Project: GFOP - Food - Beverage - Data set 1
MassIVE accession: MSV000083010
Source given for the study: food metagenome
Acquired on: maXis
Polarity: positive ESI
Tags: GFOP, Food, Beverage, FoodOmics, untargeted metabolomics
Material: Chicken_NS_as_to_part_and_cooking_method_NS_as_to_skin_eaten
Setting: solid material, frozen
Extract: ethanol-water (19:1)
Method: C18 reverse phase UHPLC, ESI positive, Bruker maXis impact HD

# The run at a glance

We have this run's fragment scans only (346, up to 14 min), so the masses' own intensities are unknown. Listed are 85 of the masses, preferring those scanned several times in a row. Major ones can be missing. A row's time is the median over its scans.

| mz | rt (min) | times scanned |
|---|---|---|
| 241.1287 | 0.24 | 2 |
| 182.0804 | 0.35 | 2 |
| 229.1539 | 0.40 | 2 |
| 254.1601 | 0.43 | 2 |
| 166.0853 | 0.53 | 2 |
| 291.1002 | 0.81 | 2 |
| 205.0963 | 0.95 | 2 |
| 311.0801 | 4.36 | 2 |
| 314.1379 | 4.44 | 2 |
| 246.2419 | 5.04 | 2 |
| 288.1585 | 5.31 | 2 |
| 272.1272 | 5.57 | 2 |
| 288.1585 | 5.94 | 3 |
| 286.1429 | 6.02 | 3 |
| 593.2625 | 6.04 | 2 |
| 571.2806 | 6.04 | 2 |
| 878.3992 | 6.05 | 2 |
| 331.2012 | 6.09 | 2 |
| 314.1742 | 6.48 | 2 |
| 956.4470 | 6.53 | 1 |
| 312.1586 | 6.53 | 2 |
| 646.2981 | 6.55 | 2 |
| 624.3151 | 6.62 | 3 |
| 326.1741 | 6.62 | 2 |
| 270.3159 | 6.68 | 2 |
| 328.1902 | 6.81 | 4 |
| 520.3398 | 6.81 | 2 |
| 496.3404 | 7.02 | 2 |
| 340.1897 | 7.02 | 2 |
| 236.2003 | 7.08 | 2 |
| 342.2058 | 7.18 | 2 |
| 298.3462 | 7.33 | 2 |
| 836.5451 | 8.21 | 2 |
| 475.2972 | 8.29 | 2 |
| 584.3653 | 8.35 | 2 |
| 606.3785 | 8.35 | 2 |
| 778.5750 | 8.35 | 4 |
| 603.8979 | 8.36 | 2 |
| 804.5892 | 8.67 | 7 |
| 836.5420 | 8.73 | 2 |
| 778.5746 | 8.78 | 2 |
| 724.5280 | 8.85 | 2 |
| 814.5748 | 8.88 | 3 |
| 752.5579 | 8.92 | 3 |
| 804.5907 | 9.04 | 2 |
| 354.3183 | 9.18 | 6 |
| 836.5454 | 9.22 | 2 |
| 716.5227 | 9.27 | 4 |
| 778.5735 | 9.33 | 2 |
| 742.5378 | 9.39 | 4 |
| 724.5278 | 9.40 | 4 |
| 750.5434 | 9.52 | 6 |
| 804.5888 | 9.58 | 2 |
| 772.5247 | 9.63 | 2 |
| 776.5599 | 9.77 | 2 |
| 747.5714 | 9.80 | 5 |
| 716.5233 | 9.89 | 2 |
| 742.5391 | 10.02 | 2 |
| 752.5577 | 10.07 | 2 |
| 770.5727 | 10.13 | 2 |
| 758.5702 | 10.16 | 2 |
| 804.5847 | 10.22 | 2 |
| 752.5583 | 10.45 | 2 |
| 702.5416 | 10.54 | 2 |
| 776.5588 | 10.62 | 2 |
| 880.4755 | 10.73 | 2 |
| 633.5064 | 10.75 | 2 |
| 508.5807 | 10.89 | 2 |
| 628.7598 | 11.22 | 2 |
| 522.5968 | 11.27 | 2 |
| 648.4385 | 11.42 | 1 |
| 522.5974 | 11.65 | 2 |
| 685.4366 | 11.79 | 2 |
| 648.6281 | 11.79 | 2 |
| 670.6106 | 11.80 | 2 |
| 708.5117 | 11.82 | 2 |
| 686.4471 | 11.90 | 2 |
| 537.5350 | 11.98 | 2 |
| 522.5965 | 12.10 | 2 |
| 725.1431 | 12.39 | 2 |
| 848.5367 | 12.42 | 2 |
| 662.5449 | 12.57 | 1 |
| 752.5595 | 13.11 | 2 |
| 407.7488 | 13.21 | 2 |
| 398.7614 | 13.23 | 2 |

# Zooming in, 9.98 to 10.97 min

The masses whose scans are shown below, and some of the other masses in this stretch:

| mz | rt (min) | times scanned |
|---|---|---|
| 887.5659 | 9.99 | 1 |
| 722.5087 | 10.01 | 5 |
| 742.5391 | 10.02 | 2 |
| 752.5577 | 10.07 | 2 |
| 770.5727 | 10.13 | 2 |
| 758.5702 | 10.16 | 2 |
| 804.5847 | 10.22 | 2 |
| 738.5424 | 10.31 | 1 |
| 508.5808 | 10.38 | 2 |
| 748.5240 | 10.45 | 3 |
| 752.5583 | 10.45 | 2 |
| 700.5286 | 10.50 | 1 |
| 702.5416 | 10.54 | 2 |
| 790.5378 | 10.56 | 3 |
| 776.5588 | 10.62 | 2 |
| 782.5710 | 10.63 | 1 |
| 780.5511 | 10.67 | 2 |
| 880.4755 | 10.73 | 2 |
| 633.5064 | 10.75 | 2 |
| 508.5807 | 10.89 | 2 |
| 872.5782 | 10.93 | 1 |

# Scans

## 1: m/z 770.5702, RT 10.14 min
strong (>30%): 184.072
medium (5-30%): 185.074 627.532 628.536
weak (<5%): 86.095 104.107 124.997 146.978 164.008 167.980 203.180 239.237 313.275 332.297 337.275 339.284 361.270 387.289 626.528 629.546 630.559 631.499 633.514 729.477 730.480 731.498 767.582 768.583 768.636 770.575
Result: Tentative composition C43H81NO8P+. Likely class: Glycerophospholipids.
Annotated peaks: m/z 629.546 C41H73O4+ (loss of C2H8NO4P); m/z 628.536 C37H75NO4P+ (loss of C6H6O4); m/z 627.532 C41H71O4+

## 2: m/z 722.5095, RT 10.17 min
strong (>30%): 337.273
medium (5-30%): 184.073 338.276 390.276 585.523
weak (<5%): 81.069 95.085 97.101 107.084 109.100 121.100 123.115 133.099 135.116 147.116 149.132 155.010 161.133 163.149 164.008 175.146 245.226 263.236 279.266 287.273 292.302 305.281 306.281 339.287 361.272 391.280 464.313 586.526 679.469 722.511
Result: C39H74NNaO7P+; most likely C39H74NO7P as [M+Na]+. No structure assigned. Likely class: Glycerophospholipids.
Annotated peaks: m/z 722.511 precursor; m/z 585.523 C37H70NaO3+ (loss of C2H4NO4P)

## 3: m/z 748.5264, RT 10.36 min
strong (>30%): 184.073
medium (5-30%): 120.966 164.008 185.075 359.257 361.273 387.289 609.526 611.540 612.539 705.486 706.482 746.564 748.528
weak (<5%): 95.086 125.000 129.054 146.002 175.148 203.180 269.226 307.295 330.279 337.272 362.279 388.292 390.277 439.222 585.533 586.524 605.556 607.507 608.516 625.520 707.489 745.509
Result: Tentative composition C41H76NNaO7P+.
Annotated peaks: m/z 748.528 precursor; m/z 706.482 C38H70NNaO7P+ (loss of C3H6); m/z 705.486 C39H71NaO7P+ (loss of C2H5N); m/z 611.540 C39H72NaO3+ (loss of C2H4NO4P); m/z 387.289 C25H39O3+; m/z 203.180 C15H23+; m/z 164.008 C2H8NNaO4P+

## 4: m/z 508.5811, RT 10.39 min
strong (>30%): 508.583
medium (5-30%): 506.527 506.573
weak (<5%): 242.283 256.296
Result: Ion formula C35H74N+; adduct and structure open. A better scan would help confirm this.

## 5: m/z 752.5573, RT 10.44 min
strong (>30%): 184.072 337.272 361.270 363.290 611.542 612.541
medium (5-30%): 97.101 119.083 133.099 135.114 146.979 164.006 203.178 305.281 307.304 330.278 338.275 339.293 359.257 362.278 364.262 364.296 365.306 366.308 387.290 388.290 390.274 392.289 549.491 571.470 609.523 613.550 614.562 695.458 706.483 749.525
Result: Tentative composition C43H79NO7P+. Likely class: Glycerophospholipids.
Annotated peaks: m/z 613.550 C41H73O3+ (loss of C2H6NO4P); m/z 612.541 C37H75NO3P+ (loss of C6H4O4); m/z 611.542 C41H71O3+ (loss of C2H8NO4P); m/z 571.470 C37H63O4+ (loss of C6H16NO3P); m/z 361.270 C23H37O3+; m/z 359.257 C23H35O3+; m/z 337.272 C21H37O3+; m/z 330.278 C22H36NO+; m/z 305.281 C21H37O+; m/z 203.178 C15H23+; m/z 133.099 C10H13+; m/z 97.101 C7H13+

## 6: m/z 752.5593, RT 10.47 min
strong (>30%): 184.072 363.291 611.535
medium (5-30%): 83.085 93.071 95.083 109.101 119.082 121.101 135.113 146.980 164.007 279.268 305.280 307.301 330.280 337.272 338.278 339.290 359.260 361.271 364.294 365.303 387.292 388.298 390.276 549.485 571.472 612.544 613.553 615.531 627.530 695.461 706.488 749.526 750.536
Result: Tentative composition C43H79NO7P+. Likely class: Glycerophospholipids.
Annotated peaks: m/z 627.530 C41H71O4+ (loss of C2H8NO3P); m/z 615.531 C40H71O4+ (loss of C3H8NO3P); m/z 613.553 C41H73O3+ (loss of C2H6NO4P); m/z 612.544 C37H75NO3P+ (loss of C6H4O4); m/z 611.535 C41H71O3+ (loss of C2H8NO4P); m/z 571.472 C37H63O4+ (loss of C6H16NO3P); m/z 549.485 C35H65O4+; m/z 365.303 C23H41O3+; m/z 361.271 C23H37O3+; m/z 337.272 C21H37O3+; m/z 330.280 C22H36NO+; m/z 305.280 C21H37O+; m/z 279.268 C19H35O+; m/z 121.101 C9H13+; m/z 109.101 C8H13+; m/z 95.083 C7H11+; m/z 83.085 C6H11+

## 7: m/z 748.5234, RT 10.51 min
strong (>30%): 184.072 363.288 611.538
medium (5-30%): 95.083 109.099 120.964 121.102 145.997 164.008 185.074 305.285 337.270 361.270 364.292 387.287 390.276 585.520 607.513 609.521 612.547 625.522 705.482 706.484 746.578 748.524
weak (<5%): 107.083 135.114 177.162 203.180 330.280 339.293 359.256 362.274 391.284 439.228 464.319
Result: Tentative composition C43H75NO7P+. Likely class: Glycerophospholipids. A better scan would help confirm this.
Annotated peaks: m/z 748.524 precursor; m/z 706.484 C40H69NO7P+ (loss of C3H6); m/z 705.482 C41H70O7P+ (loss of C2H5N); m/z 611.538 C41H71O3+ (loss of C2H4NO4P); m/z 609.521 C41H69O3+ (loss of C2H6NO4P); m/z 585.520 C39H69O3+ (loss of C4H6NO4P); m/z 391.284 C24H39O4+; m/z 387.287 C25H39O3+; m/z 363.288 C23H39O3+; m/z 361.270 C23H37O3+; m/z 359.256 C23H35O3+; m/z 337.270 C21H37O3+; m/z 305.285 C21H37O+; m/z 177.162 C13H21+; m/z 164.008 C4H7NO4P+; m/z 121.102 C9H13+; m/z 109.099 C8H13+; m/z 95.083 C7H11+

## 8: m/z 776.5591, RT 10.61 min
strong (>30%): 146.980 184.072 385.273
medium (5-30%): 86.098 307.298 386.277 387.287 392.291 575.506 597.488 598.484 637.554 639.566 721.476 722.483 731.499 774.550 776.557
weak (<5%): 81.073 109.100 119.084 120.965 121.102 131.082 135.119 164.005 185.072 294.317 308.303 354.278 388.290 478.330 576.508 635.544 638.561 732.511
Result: Tentative composition C45H79NO7P+.
Annotated peaks: m/z 731.499 C43H72O7P+ (loss of C2H7N); m/z 639.566 C43H75O3+ (loss of C2H4NO4P); m/z 637.554 C43H73O3+ (loss of C2H6NO4P); m/z 478.330 C24H49NO6P+; m/z 387.287 C25H39O3+; m/z 307.298 C21H39O+; m/z 121.102 C9H13+; m/z 109.100 C8H13+; m/z 86.098 C5H12N+

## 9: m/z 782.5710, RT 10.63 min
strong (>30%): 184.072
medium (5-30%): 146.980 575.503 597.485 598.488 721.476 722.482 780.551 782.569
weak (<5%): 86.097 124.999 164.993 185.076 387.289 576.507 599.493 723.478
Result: Tentative composition C44H81NO8P+. Likely class: Glycerophospholipids.
Annotated peaks: m/z 782.569 precursor; m/z 576.507 C33H71NO4P+; m/z 575.503 C37H67O4+

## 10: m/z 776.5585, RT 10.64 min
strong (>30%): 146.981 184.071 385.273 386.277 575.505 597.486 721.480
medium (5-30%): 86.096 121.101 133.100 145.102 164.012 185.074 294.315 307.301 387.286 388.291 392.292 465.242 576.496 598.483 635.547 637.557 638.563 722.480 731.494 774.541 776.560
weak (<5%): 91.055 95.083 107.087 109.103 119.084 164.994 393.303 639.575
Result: Tentative composition C45H79NO7P+.
Annotated peaks: m/z 776.560 precursor; m/z 731.494 C43H72O7P+ (loss of C2H7N); m/z 637.557 C43H73O3+ (loss of C2H6NO4P); m/z 635.547 C40H76O3P+ (loss of C5H3NO4); m/z 576.496 C36H66NO4+; m/z 575.505 C37H67O4+; m/z 465.242 C25H38O6P+; m/z 387.286 C25H39O3+; m/z 307.301 C21H39O+; m/z 294.315 C20H40N+; m/z 164.994 C4H6O5P+; m/z 145.102 C11H13+; m/z 133.100 C10H13+; m/z 121.101 C9H13+; m/z 119.084 C9H11+; m/z 95.083 C7H11+; m/z 91.055 C7H7+; m/z 86.096 C5H12N+

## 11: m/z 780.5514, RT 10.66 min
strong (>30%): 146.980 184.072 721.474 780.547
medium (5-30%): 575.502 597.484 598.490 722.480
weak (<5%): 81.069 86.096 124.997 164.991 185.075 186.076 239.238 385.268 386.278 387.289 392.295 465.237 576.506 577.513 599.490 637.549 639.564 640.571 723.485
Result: Tentative composition C42H80NNaO8P+. Likely class: Glycerophospholipids.
Annotated peaks: m/z 780.547 precursor; m/z 721.474 C39H71NaO8P+ (loss of C3H9N); m/z 146.980 C2H5NaO4P+

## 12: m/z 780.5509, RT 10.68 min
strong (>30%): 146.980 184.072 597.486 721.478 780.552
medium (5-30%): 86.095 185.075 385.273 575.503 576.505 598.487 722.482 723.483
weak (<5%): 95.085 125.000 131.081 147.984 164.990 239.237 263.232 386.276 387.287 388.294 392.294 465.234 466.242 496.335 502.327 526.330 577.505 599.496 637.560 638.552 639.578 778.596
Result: Tentative composition C42H80NNaO8P+.
Annotated peaks: m/z 780.552 precursor; m/z 721.478 C39H71NaO8P+ (loss of C3H9N); m/z 385.273 C25H37O3+; m/z 146.980 C2H5NaO4P+; m/z 86.095 C5H12N+

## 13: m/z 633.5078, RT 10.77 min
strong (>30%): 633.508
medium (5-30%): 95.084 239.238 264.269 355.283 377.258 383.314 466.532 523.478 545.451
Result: Tentative composition C37H70NaO6+.
Annotated peaks: m/z 633.508 precursor; m/z 523.478 C35H64NaO+ (loss of C2H6O5); m/z 239.238 C16H31O+

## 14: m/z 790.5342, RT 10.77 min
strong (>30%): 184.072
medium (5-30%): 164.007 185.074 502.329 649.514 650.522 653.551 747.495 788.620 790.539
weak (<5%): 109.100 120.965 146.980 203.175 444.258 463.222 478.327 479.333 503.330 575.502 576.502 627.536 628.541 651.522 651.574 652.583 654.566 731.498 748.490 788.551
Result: Tentative composition C45H77NO8P+. Likely class: Glycerophospholipids.
Annotated peaks: m/z 790.539 precursor; m/z 747.495 C43H72O8P+ (loss of C2H5N); m/z 653.551 C43H73O4+ (loss of C2H4NO4P); m/z 650.522 C39H73NO4P+ (loss of C6H4O4); m/z 627.536 C41H71O4+ (loss of C4H6NO4P); m/z 502.329 C26H49NO6P+

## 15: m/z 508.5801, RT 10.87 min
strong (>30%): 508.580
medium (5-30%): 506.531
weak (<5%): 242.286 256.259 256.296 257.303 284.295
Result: Ion formula C35H74N+; adduct and structure open. A better scan would help confirm this.

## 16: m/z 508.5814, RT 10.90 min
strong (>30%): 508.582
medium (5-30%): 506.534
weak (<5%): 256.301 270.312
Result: Ion formula C35H74N+; adduct and structure open. A better scan would help confirm this.

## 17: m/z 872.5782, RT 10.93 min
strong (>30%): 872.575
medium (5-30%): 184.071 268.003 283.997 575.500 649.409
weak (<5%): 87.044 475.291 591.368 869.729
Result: Tentative composition C50H83NO9P+. A better scan would help confirm this.
Annotated peaks: m/z 872.575 precursor; m/z 575.500 C37H67O4+; m/z 283.997 C10H7NO7P+; m/z 87.044 C4H7O2+

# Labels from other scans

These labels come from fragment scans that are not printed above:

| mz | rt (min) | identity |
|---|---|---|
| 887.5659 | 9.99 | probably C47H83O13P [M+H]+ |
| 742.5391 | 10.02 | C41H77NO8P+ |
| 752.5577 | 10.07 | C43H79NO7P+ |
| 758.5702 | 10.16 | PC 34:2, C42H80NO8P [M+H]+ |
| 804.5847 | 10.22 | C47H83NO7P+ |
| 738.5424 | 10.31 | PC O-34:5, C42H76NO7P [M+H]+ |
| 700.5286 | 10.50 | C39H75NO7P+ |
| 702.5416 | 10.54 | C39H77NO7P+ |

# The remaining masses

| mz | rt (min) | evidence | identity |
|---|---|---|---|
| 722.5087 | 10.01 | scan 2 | probably C39H74NO7P [M+Na]+ |
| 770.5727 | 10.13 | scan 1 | tentatively C43H81NO8P+ |
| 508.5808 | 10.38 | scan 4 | probably C35H74N+ |
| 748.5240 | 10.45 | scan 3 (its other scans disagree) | tentatively C41H76NNaO7P+ |
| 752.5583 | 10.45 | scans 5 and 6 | tentatively C43H79NO7P+ |
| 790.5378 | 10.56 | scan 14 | tentatively C45H77NO8P+ |
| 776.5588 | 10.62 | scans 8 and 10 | tentatively C45H79NO7P+ |
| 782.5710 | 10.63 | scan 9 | tentatively C44H81NO8P+ |
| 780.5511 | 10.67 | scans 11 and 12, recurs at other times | tentatively C42H80NNaO8P+ (perhaps background, or a peak's tail) |
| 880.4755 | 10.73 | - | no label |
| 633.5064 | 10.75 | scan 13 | tentatively C37H70NaO6+ |
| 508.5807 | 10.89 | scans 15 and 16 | probably C35H74N+ |
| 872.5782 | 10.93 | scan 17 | tentatively C50H83NO9P+ |